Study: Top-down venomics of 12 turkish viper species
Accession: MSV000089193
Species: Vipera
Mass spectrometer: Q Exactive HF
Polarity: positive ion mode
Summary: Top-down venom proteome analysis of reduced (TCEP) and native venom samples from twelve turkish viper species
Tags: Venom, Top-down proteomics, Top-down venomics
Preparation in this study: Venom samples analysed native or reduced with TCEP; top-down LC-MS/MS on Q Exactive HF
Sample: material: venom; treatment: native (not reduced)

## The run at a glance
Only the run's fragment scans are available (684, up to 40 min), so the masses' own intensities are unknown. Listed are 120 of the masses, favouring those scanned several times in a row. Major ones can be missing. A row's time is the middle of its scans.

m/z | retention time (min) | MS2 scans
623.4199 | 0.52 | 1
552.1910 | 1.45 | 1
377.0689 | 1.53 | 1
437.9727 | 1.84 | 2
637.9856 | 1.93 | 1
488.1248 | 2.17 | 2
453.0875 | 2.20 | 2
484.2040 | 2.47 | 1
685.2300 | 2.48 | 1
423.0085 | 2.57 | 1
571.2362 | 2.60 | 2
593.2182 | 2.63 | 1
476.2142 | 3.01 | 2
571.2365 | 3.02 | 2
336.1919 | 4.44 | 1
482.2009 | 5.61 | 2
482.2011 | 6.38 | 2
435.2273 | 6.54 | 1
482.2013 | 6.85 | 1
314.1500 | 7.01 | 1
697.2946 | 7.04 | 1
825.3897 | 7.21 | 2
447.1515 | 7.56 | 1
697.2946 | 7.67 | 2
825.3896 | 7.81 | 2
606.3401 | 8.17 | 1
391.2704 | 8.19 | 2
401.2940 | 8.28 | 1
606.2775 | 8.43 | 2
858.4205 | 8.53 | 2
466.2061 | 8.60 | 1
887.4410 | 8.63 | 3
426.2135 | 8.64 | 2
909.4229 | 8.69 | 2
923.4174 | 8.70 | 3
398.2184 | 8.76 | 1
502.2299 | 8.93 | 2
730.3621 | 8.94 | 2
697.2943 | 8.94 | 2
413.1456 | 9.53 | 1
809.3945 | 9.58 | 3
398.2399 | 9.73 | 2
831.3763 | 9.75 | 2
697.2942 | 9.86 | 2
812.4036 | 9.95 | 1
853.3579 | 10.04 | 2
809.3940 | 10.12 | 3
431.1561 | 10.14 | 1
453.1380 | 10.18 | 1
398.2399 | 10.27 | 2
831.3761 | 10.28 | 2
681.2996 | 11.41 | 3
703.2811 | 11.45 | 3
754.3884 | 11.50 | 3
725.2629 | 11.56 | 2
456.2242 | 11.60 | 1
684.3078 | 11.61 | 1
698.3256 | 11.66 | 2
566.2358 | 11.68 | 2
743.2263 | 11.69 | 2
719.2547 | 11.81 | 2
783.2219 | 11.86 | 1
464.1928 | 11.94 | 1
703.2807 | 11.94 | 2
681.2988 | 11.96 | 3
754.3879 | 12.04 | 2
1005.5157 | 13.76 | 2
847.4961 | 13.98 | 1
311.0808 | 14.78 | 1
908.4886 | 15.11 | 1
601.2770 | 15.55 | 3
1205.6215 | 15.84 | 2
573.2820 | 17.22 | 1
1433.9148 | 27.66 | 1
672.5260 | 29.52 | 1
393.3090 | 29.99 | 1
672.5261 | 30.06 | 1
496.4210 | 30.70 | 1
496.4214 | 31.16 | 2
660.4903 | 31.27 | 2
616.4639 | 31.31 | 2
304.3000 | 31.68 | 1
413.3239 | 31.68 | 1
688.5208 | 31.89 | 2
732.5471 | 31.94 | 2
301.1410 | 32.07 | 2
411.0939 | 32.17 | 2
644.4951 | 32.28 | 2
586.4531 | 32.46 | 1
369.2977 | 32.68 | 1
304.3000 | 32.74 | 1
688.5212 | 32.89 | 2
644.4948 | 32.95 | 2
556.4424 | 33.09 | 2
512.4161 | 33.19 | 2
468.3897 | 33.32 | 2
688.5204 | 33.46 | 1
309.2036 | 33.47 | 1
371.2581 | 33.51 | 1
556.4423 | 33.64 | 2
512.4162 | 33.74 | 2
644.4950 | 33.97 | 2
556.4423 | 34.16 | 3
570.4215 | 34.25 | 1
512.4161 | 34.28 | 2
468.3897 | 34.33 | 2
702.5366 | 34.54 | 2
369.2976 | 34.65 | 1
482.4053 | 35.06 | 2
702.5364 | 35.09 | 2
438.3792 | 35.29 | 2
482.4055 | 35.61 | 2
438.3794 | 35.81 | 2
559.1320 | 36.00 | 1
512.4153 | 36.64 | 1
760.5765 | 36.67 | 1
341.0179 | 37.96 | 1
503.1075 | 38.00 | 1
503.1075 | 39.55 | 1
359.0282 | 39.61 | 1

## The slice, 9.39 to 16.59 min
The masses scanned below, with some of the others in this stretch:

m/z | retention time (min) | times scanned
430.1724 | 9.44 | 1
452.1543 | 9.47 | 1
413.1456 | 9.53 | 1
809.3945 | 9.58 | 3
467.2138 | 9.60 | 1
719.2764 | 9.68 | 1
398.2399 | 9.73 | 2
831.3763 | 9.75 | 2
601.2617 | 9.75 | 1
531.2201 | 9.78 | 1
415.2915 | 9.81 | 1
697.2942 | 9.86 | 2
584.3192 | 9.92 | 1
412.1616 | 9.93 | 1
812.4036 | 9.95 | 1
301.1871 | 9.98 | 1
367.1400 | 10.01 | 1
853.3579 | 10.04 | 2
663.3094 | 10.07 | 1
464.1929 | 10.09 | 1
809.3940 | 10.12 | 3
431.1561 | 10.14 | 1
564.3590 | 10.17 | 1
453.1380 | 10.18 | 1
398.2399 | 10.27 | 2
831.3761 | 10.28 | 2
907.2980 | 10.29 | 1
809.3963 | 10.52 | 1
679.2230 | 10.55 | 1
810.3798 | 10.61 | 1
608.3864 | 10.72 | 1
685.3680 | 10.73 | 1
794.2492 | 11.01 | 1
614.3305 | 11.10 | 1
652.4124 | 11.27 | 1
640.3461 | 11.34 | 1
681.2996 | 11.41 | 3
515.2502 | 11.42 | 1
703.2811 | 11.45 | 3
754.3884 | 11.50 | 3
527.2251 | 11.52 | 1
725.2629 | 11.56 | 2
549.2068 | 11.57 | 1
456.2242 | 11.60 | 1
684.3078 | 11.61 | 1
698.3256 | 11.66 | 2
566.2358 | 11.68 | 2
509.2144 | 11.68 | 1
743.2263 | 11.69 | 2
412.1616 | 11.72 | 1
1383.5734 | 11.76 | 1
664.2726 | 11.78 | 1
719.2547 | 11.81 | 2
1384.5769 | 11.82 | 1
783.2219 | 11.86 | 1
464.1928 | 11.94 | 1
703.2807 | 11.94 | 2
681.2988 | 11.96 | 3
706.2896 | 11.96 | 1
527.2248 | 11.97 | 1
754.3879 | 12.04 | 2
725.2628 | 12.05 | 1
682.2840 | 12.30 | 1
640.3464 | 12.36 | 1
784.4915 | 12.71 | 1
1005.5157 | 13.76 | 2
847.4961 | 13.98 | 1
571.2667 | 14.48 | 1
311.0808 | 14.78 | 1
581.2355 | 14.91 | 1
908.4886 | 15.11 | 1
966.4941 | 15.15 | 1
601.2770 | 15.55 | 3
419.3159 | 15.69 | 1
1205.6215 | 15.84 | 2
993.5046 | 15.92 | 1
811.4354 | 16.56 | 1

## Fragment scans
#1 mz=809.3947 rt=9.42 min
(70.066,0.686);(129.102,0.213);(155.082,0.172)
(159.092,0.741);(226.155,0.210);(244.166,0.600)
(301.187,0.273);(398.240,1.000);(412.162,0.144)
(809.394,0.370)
Likely formula C38H52N10O10 ([M+H]+, ion C38H53N10O10+). Estimated probability 0.95. Likely class: Peptidomimetics.
Assigned peaks: 70.066 = C4H8N+ | 129.102 = C6H13N2O+ | 155.082 = C7H11N2O2+ | 159.092 = C10H11N2+ | 226.155 = C11H20N3O2+ | 244.166 = C11H22N3O3+ | 301.187 = C13H25N4O4+ | 809.394 = precursor
Chance of each structure for C38H52N10O10 [M+H]+: NCCCCC(NC(=O)C1CCCN1C(=O)CNC(=O)C1CCCN1C(=O)C(Cc1c[nH]c2ccccc12)NC(=O)C(CC(N)=O)NC(=O)C1CCC(=O)N1)C(=O)O (in silico): 13% | something else: 87%

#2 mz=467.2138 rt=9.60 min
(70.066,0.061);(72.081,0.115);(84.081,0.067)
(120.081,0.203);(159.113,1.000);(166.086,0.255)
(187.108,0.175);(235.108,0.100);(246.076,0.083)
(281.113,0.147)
Likely formula C21H30N4O8 ([M+H]+, ion C21H31N4O8+). Estimated probability 0.78.
Assigned peaks: 70.066 = C4H8N+ | 72.081 = C4H10N+ | 84.081 = C5H10N+ | 120.081 = C8H10N+ | 159.113 = C7H15N2O2+ | 166.086 = C9H12NO2+ | 187.108 = C8H15N2O3+ | 235.108 = C12H15N2O3+ | 246.076 = C13H12NO4+ | 281.113 = C13H17N2O5+ (C8H14N2O3 lost)

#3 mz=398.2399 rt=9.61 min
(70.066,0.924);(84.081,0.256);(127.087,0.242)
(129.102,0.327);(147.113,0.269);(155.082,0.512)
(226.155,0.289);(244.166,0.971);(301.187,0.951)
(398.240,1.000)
The ion is C18H32N5O5+. Estimated probability 1.00. Likely class: Polypeptides.
Assigned peaks: 70.066 = C4H8N+ | 84.081 = C5H10N+ | 127.087 = C6H11N2O+ | 129.102 = C6H13N2O+ | 147.113 = C6H15N2O2+ | 155.082 = C7H11N2O2+ | 226.155 = C11H20N3O2+ (C7H12N2O3 lost) | 244.166 = C11H22N3O3+ (C7H10N2O2 lost) | 301.187 = C13H25N4O4+ (C5H7NO lost) | 398.240 = precursor

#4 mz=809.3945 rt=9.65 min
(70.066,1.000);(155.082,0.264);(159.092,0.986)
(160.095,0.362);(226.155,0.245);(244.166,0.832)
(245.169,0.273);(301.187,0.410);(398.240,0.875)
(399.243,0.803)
Likely formula C38H52N10O10 ([M+H]+, ion C38H53N10O10+). Estimated probability 0.95.
Assigned peaks: 70.066 = C4H8N+ | 155.082 = C7H11N2O2+ | 159.092 = C10H11N2+ | 226.155 = C11H20N3O2+ | 244.166 = C11H22N3O3+ | 301.187 = C13H25N4O4+
Chance of each structure for C38H52N10O10 [M+H]+: NCCCCC(NC(=O)C1CCCN1C(=O)CNC(=O)C1CCCN1C(=O)C(Cc1c[nH]c2ccccc12)NC(=O)C(CC(N)=O)NC(=O)C1CCC(=O)N1)C(=O)O (in silico): 13% | something else: 87%

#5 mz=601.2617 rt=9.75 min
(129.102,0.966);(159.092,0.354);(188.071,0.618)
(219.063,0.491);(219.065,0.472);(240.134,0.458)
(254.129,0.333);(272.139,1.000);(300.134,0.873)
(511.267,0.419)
Best ion formula, uncertain: C28H37N6O9+. This ion alone may not settle the call. Estimated probability 0.62.
Assigned peaks: 129.102 = C6H13N2O+ | 159.092 = C10H11N2+ | 188.071 = C11H10NO2+ | 219.063 = C8H7N6O2+ | 240.134 = C11H18N3O3+ | 254.129 = C15H16N3O+ | 511.267 = C26H35N6O5+ (C2H2O4 lost)

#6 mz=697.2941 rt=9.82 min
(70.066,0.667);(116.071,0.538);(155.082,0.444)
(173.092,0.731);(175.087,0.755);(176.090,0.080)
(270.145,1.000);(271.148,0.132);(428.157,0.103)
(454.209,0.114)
Likely formula C32H40N8O10 ([M+H]+, ion C32H41N8O10+). Estimated probability 0.95. Likely class: Polypeptides.
Assigned peaks: 70.066 = C4H8N+ | 116.071 = C5H10NO2+ | 155.082 = C7H11N2O2+ | 173.092 = C7H13N2O3+ | 175.087 = C10H11N2O+ | 270.145 = C12H20N3O4+
Chance of each structure for C32H40N8O10 [M+H]+: NC(=O)CC(NC(=O)C1CCC(=O)N1)C(=O)NC(Cc1c[nH]c2ccc(O)cc12)C(=O)N1CCCC1C(=O)NCC(=O)N1CCCC1C(=O)O (in silico): 10% | something else: 90%

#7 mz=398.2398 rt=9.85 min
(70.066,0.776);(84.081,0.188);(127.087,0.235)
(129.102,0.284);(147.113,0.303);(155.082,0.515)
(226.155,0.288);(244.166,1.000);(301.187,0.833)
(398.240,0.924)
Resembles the [M+H]+ spectrum of prolylprolyllysine (NCCCCC(NC(=O)C1CCCN1C(=O)C1CCCN1)C(=O)O, m/z 341.2183); the precursor differs by +C2H3NO. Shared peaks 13, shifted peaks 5. So [M+H]+ of C18H31N5O5. Treat the relationship as a lead only.
Assigned peaks: 70.066 = C4H8N+ | 84.081 = C5H10N+ | 127.087 = C6H11N2O+ | 129.102 = C6H13N2O+ | 147.113 = C6H15N2O2+ | 155.082 = C7H11N2O2+ | 226.155 = C11H20N3O2+ (C7H12N2O3 lost) | 244.166 = C11H22N3O3+ (C7H10N2O2 lost) | 301.187 = C13H25N4O4+ (C5H7NO lost) | 398.240 = precursor

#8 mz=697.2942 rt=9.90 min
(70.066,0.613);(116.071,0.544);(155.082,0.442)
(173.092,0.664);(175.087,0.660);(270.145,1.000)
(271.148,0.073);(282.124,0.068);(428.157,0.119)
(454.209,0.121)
Likely formula C32H40N8O10 ([M+H]+, ion C32H41N8O10+). Estimated probability 0.95.
Assigned peaks: 70.066 = C4H8N+ | 116.071 = C5H10NO2+ | 155.082 = C7H11N2O2+ | 173.092 = C7H13N2O3+ | 175.087 = C10H11N2O+ | 270.145 = C12H20N3O4+
Chance of each structure for C32H40N8O10 [M+H]+: NC(=O)CC(NC(=O)C1CCC(=O)N1)C(=O)NC(Cc1c[nH]c2ccc(O)cc12)C(=O)N1CCCC1C(=O)NCC(=O)N1CCCC1C(=O)O (in silico): 10% | something else: 90%

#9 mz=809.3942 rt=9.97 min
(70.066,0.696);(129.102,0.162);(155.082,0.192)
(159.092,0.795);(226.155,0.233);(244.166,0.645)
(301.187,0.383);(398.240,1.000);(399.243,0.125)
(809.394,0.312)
Likely formula C38H52N10O10 ([M+H]+, ion C38H53N10O10+). Estimated probability 0.95.
Assigned peaks: 70.066 = C4H8N+ | 129.102 = C6H13N2O+ | 155.082 = C7H11N2O2+ | 159.092 = C10H11N2+ | 226.155 = C11H20N3O2+ | 244.166 = C11H22N3O3+ | 809.394 = precursor
Chance of each structure for C38H52N10O10 [M+H]+: NCCCCC(NC(=O)C1CCCN1C(=O)CNC(=O)C1CCCN1C(=O)C(Cc1c[nH]c2ccccc12)NC(=O)C(CC(N)=O)NC(=O)C1CCC(=O)N1)C(=O)O (in silico): 13% | something else: 87%

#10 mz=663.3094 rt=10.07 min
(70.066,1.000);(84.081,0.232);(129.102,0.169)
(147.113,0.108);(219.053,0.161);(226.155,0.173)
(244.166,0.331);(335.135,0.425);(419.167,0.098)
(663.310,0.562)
Candidate ion formulas, none certain: C28H47N4O14+, score 0.20. Small ions: 147.113 C6H15N2O2+, 129.102 C6H13N2O+, 84.081 C5H10N+, 70.066 C4H8N+.

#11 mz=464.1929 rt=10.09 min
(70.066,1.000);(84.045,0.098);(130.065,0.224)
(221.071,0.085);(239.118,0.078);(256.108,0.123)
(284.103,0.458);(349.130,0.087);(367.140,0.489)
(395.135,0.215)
Small ions: 130.065 C9H8N+, 84.045 C4H6NO+, 70.066 C4H8N+.

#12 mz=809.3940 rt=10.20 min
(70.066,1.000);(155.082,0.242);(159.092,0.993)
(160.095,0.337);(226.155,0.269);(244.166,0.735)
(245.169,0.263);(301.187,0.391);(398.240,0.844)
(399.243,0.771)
Likely formula C38H52N10O10 ([M+H]+, ion C38H53N10O10+). Estimated probability 0.95. Likely class: Peptidomimetics.
Assigned peaks: 70.066 = C4H8N+ | 155.082 = C7H11N2O2+ | 159.092 = C10H11N2+ | 226.155 = C11H20N3O2+ | 244.166 = C11H22N3O3+
Chance of each structure for C38H52N10O10 [M+H]+: NCCCCC(NC(=O)C1CCCN1C(=O)CNC(=O)C1CCCN1C(=O)C(Cc1c[nH]c2ccccc12)NC(=O)C(CC(N)=O)NC(=O)C1CCC(=O)N1)C(=O)O (in silico): 13% | something else: 87%

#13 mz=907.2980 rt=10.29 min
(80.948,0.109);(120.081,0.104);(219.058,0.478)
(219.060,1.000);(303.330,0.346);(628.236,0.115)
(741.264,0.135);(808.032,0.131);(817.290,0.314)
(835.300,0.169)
Small ions: 120.081 C8H10N+.

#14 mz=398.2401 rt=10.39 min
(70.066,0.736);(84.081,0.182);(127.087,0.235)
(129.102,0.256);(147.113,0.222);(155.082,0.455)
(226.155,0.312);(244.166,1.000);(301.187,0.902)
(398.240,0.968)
Likely formula C18H31N5O5 ([M+H]+, ion C18H32N5O5+). Estimated probability 0.99. Likely class: Polypeptides.
Assigned peaks: 70.066 = C4H8N+ | 84.081 = C5H10N+ | 127.087 = C6H11N2O+ | 129.102 = C6H13N2O+ | 147.113 = C6H15N2O2+ | 155.082 = C7H11N2O2+ | 226.155 = C11H20N3O2+ (C7H12N2O3 lost) | 244.166 = C11H22N3O3+ (C7H10N2O2 lost) | 301.187 = C13H25N4O4+ (C5H7NO lost) | 398.240 = precursor
Chance of each structure for C18H31N5O5 [M+H]+: NCCCCC(NC(=O)C1CCCN1C(=O)CNC(=O)C1CCCN1)C(=O)O (in silico): 17% | something else: 83%

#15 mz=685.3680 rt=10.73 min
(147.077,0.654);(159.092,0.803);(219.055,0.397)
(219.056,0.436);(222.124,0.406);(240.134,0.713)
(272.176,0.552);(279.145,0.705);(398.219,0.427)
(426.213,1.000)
Best ion formula, uncertain: C33H49N8O8+. Estimated probability 0.53.
Assigned peaks: 147.077 = C5H11N2O3+ | 159.092 = C10H11N2+ | 222.124 = C11H16N3O2+ | 240.134 = C11H18N3O3+ | 272.176 = C16H22N3O+

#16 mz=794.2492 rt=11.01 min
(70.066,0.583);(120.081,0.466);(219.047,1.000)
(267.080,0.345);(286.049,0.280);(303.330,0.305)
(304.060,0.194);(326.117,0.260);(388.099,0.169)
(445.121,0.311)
Small ions: 120.081 C8H10N+, 70.066 C4H8N+.

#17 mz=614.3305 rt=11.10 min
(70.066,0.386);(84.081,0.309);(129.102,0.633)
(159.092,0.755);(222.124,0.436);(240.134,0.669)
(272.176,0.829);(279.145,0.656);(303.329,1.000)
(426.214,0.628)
Best ion formula, uncertain: C30H44N7O7+. Estimated probability 0.58.
Assigned peaks: 70.066 = C4H8N+ | 84.081 = C5H10N+ | 129.102 = C6H13N2O+ | 159.092 = C10H11N2+ | 222.124 = C11H16N3O2+ | 240.134 = C11H18N3O3+ | 272.176 = C16H22N3O+ | 426.214 = C22H28N5O4+ (C8H16N2O3 lost)

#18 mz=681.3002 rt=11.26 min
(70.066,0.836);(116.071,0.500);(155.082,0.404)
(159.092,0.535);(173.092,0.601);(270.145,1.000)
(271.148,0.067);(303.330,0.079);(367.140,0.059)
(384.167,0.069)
Likely formula C32H40N8O9 ([M+H]+, ion C32H41N8O9+). Estimated probability 0.99.
Assigned peaks: 70.066 = C4H8N+ | 116.071 = C5H10NO2+ | 155.082 = C7H11N2O2+ | 159.092 = C10H11N2+ | 173.092 = C7H13N2O3+ | 270.145 = C12H20N3O4+
Chance of each structure for C32H40N8O9 [M+H]+: NC(=O)CC(NC(=O)C1CCC(=O)N1)C(=O)NC(Cc1c[nH]c2ccccc12)C(=O)N1CCCC1C(=O)NCC(=O)N1CCCC1C(=O)O (in silico): 21% | something else: 79%

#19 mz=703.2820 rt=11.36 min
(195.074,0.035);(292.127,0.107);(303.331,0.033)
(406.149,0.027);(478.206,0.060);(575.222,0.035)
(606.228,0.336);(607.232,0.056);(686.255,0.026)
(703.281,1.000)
Appears at about the same time as scan 18, and together they fit one molecule, C32H40N8O9, as [M+H]+ there and [M+Na]+ here. That would make the ion C32H40N8NaO9+.
Assigned peaks: 606.228 = C27H33N7NaO8+ (C5H7NO lost) | 686.255 = C32H37N7NaO9+ (NH3 lost) | 703.281 = precursor
Chance of each structure for C32H40N8O9 [M+Na]+: NC(=O)CC(NC(=O)C1CCC(=O)N1)C(=O)NC(Cc1c[nH]c2ccccc12)C(=O)N1CCCC1C(=O)NCC(=O)N1CCCC1C(=O)O (in silico): 21% | something else: 79%

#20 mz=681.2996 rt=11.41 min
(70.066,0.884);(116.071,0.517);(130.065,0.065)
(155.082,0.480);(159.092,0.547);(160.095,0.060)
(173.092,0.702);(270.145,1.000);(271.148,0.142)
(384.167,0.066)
Likely formula C32H40N8O9 ([M+H]+, ion C32H41N8O9+). Estimated probability 0.99.
Assigned peaks: 70.066 = C4H8N+ | 116.071 = C5H10NO2+ | 130.065 = C9H8N+ | 155.082 = C7H11N2O2+ | 159.092 = C10H11N2+ | 173.092 = C7H13N2O3+ | 270.145 = C12H20N3O4+
Chance of each structure for C32H40N8O9 [M+H]+: NC(=O)CC(NC(=O)C1CCC(=O)N1)C(=O)NC(Cc1c[nH]c2ccccc12)C(=O)N1CCCC1C(=O)NCC(=O)N1CCCC1C(=O)O (in silico): 21% | something else: 79%

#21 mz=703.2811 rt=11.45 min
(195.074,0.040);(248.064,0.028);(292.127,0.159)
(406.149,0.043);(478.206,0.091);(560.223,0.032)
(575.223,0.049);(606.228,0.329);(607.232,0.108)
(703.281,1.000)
Appears at about the same time as scan 18, and the two masses fit one molecule, C32H40N8O9, as [M+H]+ there and [M+Na]+ here. The ion is then C32H40N8NaO9+.
Assigned peaks: 606.228 = C27H33N7NaO8+ (C5H7NO lost) | 703.281 = precursor
Chance of each structure for C32H40N8O9 [M+Na]+: NC(=O)CC(NC(=O)C1CCC(=O)N1)C(=O)NC(Cc1c[nH]c2ccccc12)C(=O)N1CCCC1C(=O)NCC(=O)N1CCCC1C(=O)O (in silico): 21% | something else: 79%

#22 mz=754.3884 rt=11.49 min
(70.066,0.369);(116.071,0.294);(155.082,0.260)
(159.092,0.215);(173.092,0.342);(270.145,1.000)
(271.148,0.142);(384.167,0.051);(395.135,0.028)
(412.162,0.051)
Best ion formula, uncertain: C36H52N9O9+. Estimated probability 0.76.
Assigned peaks: 70.066 = C4H8N+ | 116.071 = C5H10NO2+ | 155.082 = C7H11N2O2+ | 159.092 = C10H11N2+ | 173.092 = C7H13N2O3+ | 270.145 = C12H20N3O4+

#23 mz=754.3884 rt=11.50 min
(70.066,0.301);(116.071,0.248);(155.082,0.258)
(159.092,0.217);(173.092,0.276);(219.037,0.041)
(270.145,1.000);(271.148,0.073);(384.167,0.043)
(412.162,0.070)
Best ion formula, uncertain: C36H52N9O9+. Estimated probability 0.76.
Assigned peaks: 70.066 = C4H8N+ | 116.071 = C5H10NO2+ | 155.082 = C7H11N2O2+ | 159.092 = C10H11N2+ | 173.092 = C7H13N2O3+ | 219.037 = C5H7N4O6+ | 270.145 = C12H20N3O4+

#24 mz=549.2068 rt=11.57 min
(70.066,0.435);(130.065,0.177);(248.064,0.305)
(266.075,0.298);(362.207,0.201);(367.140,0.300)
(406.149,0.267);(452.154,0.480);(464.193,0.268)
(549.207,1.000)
Best ion formula, uncertain: C25H30N6NaO7+. Estimated probability 0.56.
Assigned peaks: 70.066 = C4H8N+ | 130.065 = C9H8N+ | 406.149 = C19H21N5NaO4+ (C6H9NO3 lost) | 452.154 = C20H23N5NaO6+ (C5H7NO lost) | 549.207 = precursor

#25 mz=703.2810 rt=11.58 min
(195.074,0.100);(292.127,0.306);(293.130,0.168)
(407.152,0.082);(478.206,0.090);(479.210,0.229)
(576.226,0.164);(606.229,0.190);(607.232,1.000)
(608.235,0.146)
This mass peaks at the same time as that of scan 18, and the two masses fit one molecule, C32H40N8O9, as [M+H]+ there and [M+Na]+ here. That would make the ion C32H40N8NaO9+.
Assigned peaks: 606.229 = C27H33N7NaO8+ (C5H7NO lost)
Chance of each structure for C32H40N8O9 [M+Na]+: NC(=O)CC(NC(=O)C1CCC(=O)N1)C(=O)NC(Cc1c[nH]c2ccccc12)C(=O)N1CCCC1C(=O)NCC(=O)N1CCCC1C(=O)O (in silico): 17% | something else: 83%

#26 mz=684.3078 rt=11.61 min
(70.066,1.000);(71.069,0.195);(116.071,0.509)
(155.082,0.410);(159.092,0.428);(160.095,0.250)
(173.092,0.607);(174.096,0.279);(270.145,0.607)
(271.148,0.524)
Small ions: 173.092 C7H13N2O3+, 159.092 C10H11N2+, 116.071 C5H10NO2+, 70.066 C4H8N+.

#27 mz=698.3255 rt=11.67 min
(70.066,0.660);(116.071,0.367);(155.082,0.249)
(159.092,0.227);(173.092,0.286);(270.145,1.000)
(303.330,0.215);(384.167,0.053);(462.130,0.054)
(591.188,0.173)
Best ion formula, uncertain: C32H44N9O9+. Estimated probability 0.52.
Assigned peaks: 70.066 = C4H8N+ | 116.071 = C5H10NO2+ | 155.082 = C7H11N2O2+ | 159.092 = C10H11N2+ | 173.092 = C7H13N2O3+ | 270.145 = C12H20N3O4+

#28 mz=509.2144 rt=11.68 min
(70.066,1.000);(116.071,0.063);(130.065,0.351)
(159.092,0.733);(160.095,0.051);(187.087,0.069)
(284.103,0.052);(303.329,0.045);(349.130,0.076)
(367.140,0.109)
Likely formula C25H28N6O6 ([M+H]+, ion C25H29N6O6+). Estimated probability 0.81.
Assigned peaks: 70.066 = C4H8N+ | 116.071 = C5H10NO2+ | 130.065 = C9H8N+ | 159.092 = C10H11N2+ | 187.087 = C11H11N2O+ | 284.103 = C15H14N3O3+ | 349.130 = C19H17N4O3+ (C6H12N2O3 lost) | 367.140 = C19H19N4O4+ (C6H10N2O2 lost)

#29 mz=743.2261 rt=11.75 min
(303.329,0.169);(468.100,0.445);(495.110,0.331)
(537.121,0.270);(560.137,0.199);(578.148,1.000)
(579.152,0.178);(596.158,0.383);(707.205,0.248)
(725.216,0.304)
Mass differences fit H2O to 725.216, 2 H2O to 707.205.

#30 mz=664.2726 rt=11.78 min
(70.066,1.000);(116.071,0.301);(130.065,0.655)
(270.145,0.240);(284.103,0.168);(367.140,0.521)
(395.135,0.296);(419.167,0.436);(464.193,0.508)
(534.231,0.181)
Best ion formula, uncertain: C32H38N7O9+. This ion alone may not settle the call. Estimated probability 0.89.
Assigned peaks: 70.066 = C4H8N+ | 116.071 = C5H10NO2+ | 130.065 = C9H8N+ | 270.145 = C12H20N3O4+ | 534.231 = C23H32N7O8+ (C9H6O lost)

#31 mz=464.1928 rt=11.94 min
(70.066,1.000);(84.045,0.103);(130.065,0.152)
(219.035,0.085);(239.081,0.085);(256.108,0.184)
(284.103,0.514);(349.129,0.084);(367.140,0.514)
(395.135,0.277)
Small ions: 130.065 C9H8N+, 84.045 C4H6NO+, 70.066 C4H8N+.

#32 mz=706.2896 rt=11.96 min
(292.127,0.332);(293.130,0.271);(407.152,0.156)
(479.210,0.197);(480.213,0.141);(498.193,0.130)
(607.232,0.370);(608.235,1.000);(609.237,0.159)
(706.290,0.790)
No annotation.

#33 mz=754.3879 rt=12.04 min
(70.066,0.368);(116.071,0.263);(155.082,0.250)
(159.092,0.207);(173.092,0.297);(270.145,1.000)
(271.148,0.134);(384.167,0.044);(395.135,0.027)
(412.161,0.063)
Best ion formula, uncertain: C36H52N9O9+. Estimated probability 0.76.
Assigned peaks: 70.066 = C4H8N+ | 116.071 = C5H10NO2+ | 155.082 = C7H11N2O2+ | 159.092 = C10H11N2+ | 173.092 = C7H13N2O3+

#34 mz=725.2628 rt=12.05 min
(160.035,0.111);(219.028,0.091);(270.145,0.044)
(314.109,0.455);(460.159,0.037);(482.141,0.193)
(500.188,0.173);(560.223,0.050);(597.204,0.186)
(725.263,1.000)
Unknown.

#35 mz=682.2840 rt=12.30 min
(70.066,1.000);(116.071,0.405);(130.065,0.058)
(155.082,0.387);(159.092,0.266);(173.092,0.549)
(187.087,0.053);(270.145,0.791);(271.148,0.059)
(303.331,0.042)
Small ions: 173.092 C7H13N2O3+, 159.092 C10H11N2+, 130.065 C9H8N+, 116.071 C5H10NO2+, 70.066 C4H8N+.

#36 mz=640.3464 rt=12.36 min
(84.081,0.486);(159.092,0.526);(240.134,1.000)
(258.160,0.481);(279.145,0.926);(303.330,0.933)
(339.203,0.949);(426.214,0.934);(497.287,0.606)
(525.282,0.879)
Small ions: 159.092 C10H11N2+, 84.081 C5H10N+.

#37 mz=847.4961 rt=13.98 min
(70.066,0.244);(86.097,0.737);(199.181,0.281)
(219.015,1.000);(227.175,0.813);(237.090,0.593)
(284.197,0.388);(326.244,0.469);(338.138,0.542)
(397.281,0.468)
Small ions: 86.097 C5H12N+, 70.066 C4H8N+.

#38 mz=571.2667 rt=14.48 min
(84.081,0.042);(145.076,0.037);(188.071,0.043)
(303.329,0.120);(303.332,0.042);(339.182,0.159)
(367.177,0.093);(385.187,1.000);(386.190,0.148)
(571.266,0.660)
Best ion formula, uncertain: C31H35N6O5+. Estimated probability 0.58.
Assigned peaks: 84.081 = C5H10N+ | 188.071 = C11H10NO2+ | 339.182 = C19H23N4O2+ | 367.177 = C20H23N4O3+ | 385.187 = C20H25N4O4+ (C11H10N2O lost) | 571.266 = precursor

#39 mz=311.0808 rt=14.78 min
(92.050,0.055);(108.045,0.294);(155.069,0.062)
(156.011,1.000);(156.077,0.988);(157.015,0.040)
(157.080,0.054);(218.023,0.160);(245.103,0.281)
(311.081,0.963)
[M+H]+, C12H14N4O4S, COc1cc(NS(=O)(=O)c2ccc(N)cc2)nc(OC)n1, Sulfadimethoxine [level 2] Ambiguous: Sulfadoxine (COc1ncnc(NS(=O)(=O)c2ccc(N)cc2)c1OC) fits too.
Assigned peaks: 92.050 = C6H6N+ | 108.045 = C6H6NO+ | 156.011 = C6H6NO2S+ (C6H9N3O2 lost) | 156.077 = C6H10N3O2+ (C6H5NO2S lost) | 218.023 = C6H8N3O4S+ (C6H7N lost) | 245.103 = C12H13N4O2+ (H2O2S lost) | 311.081 = precursor

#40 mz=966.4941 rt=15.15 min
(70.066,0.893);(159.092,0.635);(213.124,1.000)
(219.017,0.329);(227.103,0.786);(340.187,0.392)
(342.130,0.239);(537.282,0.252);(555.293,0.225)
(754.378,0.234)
Small ions: 159.092 C10H11N2+, 70.066 C4H8N+.

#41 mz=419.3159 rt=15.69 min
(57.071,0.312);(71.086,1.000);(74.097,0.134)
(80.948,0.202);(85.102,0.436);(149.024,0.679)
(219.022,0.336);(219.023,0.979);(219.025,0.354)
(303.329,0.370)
Likely formula C26H42O4 ([M+H]+, ion C26H43O4+). Estimated probability 0.90.
Assigned peaks: 57.071 = C4H9+ | 71.086 = C5H11+ | 85.102 = C6H13+ | 149.024 = C8H5O3+
Chance of each structure for C26H42O4 [M+H]+: Maxacalcitol, C=C1C(=CC=C2CCCC3(C)C2CCC3C(C)OCCC(C)(C)O)CC(O)CC1O: 25% | Diisononyl phthalate, CC(C)CCCCCCOC(=O)c1ccccc1C(=O)OCCCCCCC(C)C: 9% | Octyl decyl phthalate, CCCCCCCCCCOC(=O)c1ccccc1C(=O)OCCCCCCCC: 5% | something else: 61%

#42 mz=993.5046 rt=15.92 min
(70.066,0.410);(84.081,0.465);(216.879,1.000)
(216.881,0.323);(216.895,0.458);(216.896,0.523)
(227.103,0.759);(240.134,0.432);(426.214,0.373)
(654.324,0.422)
Small ions: 84.081 C5H10N+, 70.066 C4H8N+.

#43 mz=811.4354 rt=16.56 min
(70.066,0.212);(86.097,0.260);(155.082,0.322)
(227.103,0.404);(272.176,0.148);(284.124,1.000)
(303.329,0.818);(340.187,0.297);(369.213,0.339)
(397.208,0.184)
Small ions: 86.097 C5H12N+, 70.066 C4H8N+.

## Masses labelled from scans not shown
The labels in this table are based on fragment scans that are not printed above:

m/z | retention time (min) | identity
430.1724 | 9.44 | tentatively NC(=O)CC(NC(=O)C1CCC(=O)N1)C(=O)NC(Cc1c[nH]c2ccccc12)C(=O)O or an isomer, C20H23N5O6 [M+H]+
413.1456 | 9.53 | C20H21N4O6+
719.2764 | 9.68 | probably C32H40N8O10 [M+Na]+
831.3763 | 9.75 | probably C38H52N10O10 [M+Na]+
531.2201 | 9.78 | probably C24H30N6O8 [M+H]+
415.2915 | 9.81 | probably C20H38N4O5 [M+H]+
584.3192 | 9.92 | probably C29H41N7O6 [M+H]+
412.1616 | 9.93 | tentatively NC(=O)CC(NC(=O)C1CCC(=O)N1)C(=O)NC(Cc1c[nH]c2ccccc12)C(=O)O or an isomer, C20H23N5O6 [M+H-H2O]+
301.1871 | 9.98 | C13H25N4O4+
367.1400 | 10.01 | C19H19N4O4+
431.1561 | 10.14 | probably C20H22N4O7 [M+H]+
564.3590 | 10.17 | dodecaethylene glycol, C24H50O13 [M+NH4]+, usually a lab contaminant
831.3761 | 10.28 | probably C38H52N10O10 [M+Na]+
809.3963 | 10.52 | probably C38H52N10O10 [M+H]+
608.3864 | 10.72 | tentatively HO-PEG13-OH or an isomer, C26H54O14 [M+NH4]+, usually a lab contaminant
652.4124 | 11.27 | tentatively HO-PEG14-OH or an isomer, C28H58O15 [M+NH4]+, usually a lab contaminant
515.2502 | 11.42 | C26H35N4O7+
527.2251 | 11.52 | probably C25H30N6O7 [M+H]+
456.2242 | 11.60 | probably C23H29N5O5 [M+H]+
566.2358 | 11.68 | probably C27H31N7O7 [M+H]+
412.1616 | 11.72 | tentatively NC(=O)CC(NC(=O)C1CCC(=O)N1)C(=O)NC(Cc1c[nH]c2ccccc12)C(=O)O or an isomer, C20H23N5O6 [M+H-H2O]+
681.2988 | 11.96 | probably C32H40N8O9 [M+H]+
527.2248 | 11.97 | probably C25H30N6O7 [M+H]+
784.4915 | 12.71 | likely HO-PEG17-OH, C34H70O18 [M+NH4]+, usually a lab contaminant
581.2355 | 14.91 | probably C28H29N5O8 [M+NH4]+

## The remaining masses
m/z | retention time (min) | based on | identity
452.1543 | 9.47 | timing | probably [M+Na]+ of the molecule that gives 430.1724 (C20H23N5O6)
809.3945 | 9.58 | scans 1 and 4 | probably C38H52N10O10 [M+H]+
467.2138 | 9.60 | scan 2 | probably C21H30N4O8 [M+H]+
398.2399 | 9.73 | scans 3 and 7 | probably C18H31N5O5 [M+H]+
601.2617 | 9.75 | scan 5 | tentatively C28H37N6O9+
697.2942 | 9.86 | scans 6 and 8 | probably C32H40N8O10 [M+H]+
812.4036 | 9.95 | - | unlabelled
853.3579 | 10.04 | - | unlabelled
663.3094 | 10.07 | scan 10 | unlabelled
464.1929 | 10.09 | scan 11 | unlabelled
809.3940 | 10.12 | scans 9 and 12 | probably C38H52N10O10 [M+H]+
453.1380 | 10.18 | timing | probably [M+Na]+ of the molecule that gives 431.1561 (C20H22N4O7)
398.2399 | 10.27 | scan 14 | probably C18H31N5O5 [M+H]+
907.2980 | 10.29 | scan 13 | unlabelled
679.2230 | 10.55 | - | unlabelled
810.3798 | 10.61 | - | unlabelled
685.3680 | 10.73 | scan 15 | tentatively C33H49N8O8+
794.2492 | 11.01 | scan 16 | unlabelled
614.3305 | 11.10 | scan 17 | tentatively C30H44N7O7+
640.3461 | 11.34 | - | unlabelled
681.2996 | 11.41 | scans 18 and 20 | probably C32H40N8O9 [M+H]+
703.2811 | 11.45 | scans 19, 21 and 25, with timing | probably [M+Na]+ of the molecule that gives 681.2996 (C32H40N8O9)
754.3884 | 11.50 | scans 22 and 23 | tentatively C36H52N9O9+
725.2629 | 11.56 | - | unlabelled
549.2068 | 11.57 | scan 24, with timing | probably [M+Na]+ of the molecule that gives 527.2251 (C25H30N6O7)
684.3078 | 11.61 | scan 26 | unlabelled
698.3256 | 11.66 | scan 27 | tentatively C32H44N9O9+
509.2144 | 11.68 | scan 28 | probably C25H28N6O6 [M+H]+
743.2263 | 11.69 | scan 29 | unlabelled
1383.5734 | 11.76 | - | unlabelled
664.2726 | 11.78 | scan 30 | tentatively C32H38N7O9+
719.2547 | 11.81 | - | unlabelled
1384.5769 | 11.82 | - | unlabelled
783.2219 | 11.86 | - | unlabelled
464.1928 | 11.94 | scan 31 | unlabelled
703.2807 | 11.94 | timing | probably [M+Na]+ of the molecule that gives 681.2988 (C32H40N8O9)
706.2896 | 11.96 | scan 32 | unlabelled
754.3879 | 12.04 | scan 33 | tentatively C36H52N9O9+
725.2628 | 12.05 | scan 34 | unlabelled
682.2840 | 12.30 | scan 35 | unlabelled
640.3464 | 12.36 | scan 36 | unlabelled
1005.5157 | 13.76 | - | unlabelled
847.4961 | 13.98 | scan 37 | unlabelled
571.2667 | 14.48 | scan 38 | tentatively C31H35N6O5+
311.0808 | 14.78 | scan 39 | putatively Sulfadimethoxine or an isomer, C12H14N4O4S [M+H]+, often an added standard
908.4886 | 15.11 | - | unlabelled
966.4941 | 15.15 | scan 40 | unlabelled
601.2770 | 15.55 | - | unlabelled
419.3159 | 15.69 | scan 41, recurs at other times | probably C26H42O4 [M+H]+ (perhaps background, or a peak's tail)
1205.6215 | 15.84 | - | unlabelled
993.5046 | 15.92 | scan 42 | unlabelled
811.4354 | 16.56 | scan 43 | unlabelled

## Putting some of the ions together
- At 9.44 min, 2 masses probably come from one molecule, tentatively NC(=O)CC(NC(=O)C1CCC(=O)N1)C(=O)NC(Cc1c[nH]c2ccccc12)C(=O)O or an isomer (C20H23N5O6): 430.1724 [M+H]+ and 452.1543 [M+Na]+.
- At 10.14 min, 2 masses probably come from one molecule, C20H22N4O7: 431.1561 [M+H]+ and 453.1380 [M+Na]+.
- At 11.41 min, 2 masses probably come from one molecule, C32H40N8O9: 681.2996 [M+H]+ and 703.2811 [M+Na]+.
- At 11.52 min, 2 masses probably come from one molecule, C25H30N6O7: 527.2251 [M+H]+ and 549.2068 [M+Na]+.
- At 11.96 min, 2 masses probably come from one molecule, C32H40N8O9: 681.2988 [M+H]+ and 703.2807 [M+Na]+.